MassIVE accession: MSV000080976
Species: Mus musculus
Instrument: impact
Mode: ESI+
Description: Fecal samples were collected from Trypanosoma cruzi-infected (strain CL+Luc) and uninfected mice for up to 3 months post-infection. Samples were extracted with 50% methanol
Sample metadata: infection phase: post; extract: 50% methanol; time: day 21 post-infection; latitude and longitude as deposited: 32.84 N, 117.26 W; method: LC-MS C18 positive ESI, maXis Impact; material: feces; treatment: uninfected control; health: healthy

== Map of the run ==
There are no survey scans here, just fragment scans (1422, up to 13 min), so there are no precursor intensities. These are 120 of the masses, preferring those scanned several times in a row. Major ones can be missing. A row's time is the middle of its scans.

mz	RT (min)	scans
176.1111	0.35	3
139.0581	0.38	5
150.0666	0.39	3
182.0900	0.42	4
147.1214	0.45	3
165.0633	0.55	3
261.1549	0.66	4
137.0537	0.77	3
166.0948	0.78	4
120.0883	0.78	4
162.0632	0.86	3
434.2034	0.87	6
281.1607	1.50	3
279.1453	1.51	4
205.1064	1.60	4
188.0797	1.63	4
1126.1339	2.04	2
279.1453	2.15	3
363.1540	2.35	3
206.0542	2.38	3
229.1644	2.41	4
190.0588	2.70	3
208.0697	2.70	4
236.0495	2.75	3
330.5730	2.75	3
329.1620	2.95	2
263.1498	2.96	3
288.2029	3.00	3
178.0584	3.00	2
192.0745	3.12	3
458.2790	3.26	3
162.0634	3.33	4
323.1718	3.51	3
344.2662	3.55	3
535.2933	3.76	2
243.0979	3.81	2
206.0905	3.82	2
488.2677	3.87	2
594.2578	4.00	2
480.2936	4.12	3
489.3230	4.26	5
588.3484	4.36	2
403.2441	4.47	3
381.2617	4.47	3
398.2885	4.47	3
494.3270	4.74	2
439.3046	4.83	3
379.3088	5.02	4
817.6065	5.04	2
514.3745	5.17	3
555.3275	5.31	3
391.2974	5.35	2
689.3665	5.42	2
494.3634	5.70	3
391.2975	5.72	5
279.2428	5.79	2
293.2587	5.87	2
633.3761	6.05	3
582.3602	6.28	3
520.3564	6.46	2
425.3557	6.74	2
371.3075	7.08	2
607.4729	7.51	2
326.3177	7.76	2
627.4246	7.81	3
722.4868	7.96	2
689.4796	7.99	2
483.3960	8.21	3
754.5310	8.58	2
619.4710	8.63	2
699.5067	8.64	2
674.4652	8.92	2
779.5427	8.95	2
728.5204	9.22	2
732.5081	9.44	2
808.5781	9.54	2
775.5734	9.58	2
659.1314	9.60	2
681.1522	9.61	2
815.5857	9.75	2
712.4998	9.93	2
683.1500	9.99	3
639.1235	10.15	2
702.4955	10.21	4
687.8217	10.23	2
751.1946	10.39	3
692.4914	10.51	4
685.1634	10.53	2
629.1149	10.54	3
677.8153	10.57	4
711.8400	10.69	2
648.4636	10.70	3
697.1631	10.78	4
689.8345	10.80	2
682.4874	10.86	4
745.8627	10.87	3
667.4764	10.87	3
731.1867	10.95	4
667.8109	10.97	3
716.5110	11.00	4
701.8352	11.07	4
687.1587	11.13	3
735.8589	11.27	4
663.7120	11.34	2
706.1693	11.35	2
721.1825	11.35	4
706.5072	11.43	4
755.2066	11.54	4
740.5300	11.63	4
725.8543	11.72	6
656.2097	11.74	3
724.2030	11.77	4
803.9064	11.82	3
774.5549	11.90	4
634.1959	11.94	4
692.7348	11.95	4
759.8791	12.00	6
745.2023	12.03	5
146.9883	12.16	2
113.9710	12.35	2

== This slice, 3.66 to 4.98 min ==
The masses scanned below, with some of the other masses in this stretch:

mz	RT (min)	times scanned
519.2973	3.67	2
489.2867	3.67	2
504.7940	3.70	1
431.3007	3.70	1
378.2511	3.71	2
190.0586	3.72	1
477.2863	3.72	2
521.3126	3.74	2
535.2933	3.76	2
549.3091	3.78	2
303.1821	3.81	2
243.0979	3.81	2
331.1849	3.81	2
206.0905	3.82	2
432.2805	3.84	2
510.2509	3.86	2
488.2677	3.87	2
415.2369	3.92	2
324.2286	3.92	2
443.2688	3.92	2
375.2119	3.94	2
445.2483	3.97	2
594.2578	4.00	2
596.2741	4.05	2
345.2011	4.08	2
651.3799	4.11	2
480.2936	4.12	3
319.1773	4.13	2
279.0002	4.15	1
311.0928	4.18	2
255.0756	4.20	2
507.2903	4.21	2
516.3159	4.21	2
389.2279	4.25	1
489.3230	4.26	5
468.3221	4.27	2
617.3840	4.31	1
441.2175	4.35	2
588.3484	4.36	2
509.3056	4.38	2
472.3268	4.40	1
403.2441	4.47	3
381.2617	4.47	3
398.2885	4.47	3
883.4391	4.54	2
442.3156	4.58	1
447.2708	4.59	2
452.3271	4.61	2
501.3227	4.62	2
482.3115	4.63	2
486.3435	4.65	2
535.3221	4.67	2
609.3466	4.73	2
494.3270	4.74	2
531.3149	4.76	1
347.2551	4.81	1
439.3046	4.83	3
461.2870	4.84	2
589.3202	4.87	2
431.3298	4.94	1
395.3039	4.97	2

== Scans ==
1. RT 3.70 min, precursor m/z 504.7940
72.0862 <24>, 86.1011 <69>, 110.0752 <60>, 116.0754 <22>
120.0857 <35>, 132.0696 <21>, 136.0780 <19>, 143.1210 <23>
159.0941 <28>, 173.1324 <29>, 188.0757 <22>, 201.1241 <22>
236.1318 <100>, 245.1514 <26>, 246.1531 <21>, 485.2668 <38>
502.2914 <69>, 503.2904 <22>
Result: No formula scored well. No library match.

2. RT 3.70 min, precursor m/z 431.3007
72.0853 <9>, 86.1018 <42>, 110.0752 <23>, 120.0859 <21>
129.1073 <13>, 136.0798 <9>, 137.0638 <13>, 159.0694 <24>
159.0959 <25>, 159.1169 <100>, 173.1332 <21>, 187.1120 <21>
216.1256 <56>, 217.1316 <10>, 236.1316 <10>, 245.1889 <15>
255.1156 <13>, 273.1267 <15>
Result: No formula scored well. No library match.

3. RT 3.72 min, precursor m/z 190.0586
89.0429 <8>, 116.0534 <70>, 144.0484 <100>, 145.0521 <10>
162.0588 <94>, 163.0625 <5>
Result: Reads as aluminium adduct ion (AlC10H11O2+). Confidence 0.58.

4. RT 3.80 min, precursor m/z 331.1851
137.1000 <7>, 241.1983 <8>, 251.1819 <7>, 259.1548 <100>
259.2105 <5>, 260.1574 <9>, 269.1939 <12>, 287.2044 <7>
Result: Formula candidates: C19H27N2OS+ 0.16. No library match.

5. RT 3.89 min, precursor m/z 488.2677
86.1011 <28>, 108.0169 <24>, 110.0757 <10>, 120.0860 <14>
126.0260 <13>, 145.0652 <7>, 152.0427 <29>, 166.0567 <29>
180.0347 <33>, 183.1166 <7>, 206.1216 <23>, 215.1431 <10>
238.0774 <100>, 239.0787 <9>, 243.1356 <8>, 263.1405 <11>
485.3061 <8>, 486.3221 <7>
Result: No formula scored well. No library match.

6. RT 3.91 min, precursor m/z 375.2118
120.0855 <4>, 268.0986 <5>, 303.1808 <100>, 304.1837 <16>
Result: Formula candidates: C21H31N2O2S+ 0.09. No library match.

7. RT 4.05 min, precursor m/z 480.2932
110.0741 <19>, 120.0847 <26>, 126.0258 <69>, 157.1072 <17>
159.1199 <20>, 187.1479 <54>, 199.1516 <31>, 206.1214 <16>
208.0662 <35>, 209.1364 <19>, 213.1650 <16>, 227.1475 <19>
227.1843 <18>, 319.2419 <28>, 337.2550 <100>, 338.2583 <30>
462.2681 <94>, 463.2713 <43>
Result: Tentative composition C26H42NO7+. This spectrum alone may not be enough to confirm it.

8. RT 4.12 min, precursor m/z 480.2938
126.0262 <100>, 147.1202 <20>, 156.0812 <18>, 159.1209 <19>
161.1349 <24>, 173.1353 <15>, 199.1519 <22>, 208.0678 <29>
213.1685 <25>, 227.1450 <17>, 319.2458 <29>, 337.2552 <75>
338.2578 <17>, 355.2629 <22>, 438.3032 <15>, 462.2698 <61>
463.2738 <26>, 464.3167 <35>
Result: Tentative composition C26H42NO7+. This spectrum alone may not be enough to confirm it. Some main peaks are unassigned, so the spectrum may be mixed.

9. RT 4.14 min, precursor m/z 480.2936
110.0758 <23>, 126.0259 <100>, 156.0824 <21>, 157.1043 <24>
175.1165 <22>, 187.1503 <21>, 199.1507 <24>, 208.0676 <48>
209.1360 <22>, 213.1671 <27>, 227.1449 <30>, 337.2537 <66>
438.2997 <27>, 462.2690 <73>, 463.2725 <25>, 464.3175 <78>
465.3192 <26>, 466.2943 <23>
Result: Tentative composition C26H42NO7+. This spectrum alone may not be enough to confirm it. Some main peaks are unassigned, so the spectrum may be mixed.

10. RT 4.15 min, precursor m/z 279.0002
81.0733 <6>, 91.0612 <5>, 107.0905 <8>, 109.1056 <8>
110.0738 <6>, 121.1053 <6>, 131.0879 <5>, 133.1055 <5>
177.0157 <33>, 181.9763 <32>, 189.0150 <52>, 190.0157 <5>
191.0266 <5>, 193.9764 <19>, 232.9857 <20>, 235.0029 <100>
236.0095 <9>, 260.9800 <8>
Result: Likely metal adduct ion. Confidence 0.65.

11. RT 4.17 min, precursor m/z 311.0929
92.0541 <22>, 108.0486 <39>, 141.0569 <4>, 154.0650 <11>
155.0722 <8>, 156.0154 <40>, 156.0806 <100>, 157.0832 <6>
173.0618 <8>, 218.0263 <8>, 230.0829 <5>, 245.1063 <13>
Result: No formula scored well. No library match.

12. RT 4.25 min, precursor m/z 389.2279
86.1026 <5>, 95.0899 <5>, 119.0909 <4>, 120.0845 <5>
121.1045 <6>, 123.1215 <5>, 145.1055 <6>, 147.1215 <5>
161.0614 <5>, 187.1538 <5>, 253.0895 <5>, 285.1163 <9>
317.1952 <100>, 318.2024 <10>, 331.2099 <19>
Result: Formula candidates: C22H33N2O2S+ 0.09. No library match.

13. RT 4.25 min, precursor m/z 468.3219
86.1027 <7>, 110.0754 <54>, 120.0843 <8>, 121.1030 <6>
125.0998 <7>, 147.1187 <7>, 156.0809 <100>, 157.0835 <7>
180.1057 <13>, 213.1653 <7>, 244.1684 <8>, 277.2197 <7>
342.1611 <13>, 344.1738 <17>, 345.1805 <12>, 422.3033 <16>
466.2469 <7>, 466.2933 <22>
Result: Tentative composition C28H42N3O3+. This scan alone may not settle the call.

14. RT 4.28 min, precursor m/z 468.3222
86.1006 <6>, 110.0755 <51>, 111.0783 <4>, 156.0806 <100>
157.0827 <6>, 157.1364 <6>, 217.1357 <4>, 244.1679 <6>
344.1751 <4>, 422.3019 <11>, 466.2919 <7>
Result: [M+H]+ of C28H41N3O3; a weak lead is CCC=CCC=CCC=CCC=CCC=CCCCCCC(=O)NC(Cc1ncc[nH]1)C(=O)O or something close to it. This scan alone may not settle the call. Confidence 0.61.
Peak assignments:
244.1679: C11H22N3O3+
217.1357: C13H17N2O+
156.0806: C11H10N+
Structure candidates for C28H41N3O3 [M+H]+, most likely first:
CCC=CCC=CCC=CCC=CCC=CCCCCCC(=O)NC(Cc1ncc[nH]1)C(=O)O 18%
none of these 82%

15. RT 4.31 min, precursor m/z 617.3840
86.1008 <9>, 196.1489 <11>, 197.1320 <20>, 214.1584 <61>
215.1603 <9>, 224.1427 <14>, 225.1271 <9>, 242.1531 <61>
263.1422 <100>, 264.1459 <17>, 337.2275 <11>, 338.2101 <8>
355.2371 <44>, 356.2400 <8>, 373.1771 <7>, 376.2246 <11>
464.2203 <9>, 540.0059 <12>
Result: No formula scored well. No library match.

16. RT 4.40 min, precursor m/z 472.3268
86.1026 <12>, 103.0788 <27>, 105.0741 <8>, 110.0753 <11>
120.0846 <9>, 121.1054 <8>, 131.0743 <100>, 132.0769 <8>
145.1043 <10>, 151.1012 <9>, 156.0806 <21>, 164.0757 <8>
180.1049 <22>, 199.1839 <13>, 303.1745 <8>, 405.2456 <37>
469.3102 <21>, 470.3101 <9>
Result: Tentative composition C25H46NO7+. This spectrum alone may not be enough to confirm it. Some main peaks are unassigned, so the spectrum may be mixed.

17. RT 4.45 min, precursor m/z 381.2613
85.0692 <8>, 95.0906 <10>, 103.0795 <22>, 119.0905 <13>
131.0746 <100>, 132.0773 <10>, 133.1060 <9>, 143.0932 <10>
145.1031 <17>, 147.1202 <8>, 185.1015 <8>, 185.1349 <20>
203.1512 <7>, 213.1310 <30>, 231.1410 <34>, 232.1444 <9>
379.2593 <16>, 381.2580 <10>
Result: No formula scored well. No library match.

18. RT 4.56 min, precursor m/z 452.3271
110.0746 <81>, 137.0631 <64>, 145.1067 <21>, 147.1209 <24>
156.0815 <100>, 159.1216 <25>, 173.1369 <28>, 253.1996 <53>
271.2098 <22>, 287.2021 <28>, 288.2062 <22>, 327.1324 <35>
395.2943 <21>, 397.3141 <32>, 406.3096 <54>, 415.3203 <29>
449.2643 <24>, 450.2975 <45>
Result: No formula scored well. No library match.

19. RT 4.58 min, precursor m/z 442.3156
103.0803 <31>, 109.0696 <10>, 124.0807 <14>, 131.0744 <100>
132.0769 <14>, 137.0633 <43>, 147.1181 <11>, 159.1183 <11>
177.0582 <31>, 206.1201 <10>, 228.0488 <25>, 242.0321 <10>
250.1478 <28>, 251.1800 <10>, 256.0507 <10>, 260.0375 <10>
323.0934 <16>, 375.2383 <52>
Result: No formula scored well. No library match.

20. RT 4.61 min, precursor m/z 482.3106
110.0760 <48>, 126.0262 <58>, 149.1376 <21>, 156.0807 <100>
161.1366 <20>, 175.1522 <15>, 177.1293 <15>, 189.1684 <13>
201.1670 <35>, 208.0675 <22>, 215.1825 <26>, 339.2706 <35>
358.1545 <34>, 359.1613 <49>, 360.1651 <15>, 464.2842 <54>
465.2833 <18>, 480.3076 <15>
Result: Losses from the precursor: NH3 to 465.2833. No formula scored well. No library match.

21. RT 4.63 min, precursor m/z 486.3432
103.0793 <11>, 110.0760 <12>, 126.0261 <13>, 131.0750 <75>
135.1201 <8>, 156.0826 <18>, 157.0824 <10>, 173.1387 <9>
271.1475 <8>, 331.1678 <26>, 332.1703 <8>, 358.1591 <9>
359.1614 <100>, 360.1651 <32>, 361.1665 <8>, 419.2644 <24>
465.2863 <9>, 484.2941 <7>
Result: No formula scored well. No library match.

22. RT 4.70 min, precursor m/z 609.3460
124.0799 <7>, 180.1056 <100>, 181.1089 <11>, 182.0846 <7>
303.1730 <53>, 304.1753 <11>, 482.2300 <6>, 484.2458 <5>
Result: Tentative composition C40H46N2NaO2+. Another ion of the same compound would help confirm this. Some main peaks are unassigned, so the spectrum may be mixed.

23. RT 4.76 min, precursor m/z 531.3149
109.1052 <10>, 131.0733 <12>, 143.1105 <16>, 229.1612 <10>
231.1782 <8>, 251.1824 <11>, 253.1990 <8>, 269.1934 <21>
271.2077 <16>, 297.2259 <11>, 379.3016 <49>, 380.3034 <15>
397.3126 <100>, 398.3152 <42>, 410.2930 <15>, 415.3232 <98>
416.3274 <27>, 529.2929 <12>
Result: Tentative composition C27H48O8P+. This scan alone may not settle the call.

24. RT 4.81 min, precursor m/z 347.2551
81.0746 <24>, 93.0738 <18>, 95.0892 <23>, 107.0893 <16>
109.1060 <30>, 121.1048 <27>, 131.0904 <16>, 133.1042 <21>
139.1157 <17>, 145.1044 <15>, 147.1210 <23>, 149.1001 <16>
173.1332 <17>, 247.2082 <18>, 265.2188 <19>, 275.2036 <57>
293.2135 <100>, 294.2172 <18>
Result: No formula scored well. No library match.

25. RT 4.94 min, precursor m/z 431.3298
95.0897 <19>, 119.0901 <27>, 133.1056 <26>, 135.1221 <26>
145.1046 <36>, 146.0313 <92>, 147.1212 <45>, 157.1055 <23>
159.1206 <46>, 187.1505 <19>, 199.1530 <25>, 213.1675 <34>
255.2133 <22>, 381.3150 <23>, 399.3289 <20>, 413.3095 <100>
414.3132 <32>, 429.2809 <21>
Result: No formula scored well. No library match.

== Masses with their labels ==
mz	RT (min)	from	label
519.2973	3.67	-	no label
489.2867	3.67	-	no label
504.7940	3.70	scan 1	no label
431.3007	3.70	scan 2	no label
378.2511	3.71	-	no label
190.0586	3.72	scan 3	probably an aluminium adduct ion
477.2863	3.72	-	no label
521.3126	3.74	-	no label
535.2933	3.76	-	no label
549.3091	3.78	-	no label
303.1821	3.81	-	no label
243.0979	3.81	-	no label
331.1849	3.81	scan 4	no label
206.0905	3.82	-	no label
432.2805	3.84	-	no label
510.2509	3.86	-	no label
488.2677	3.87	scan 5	no label
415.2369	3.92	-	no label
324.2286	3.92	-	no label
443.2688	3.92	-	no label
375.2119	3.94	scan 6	no label
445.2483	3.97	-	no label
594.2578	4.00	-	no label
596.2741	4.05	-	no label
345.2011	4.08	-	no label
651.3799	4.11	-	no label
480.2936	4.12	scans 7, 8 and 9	tentatively C26H42NO7+
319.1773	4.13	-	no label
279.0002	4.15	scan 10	probably a metal adduct ion
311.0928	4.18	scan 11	no label
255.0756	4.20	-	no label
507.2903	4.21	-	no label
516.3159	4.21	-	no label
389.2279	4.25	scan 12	no label
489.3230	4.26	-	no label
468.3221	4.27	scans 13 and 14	tentatively CCC=CCC=CCC=CCC=CCC=CCCCCCC(=O)NC(Cc1ncc[nH]1)C(=O)O or an isomer, C28H41N3O3 [M+H]+
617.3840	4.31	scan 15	no label
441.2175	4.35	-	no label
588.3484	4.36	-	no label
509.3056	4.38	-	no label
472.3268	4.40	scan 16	tentatively C25H46NO7+ (the spectrum may be mixed)
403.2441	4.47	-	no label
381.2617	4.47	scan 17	no label
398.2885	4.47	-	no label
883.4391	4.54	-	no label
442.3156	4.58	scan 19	no label
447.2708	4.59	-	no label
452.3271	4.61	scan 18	no label
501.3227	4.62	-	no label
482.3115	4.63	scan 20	no label
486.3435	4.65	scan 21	no label
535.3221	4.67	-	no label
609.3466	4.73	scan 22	tentatively C40H46N2NaO2+ (the spectrum may be mixed)
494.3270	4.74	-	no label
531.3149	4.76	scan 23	tentatively C27H48O8P+
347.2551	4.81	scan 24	no label
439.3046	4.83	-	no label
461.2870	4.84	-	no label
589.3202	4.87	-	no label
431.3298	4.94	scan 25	no label
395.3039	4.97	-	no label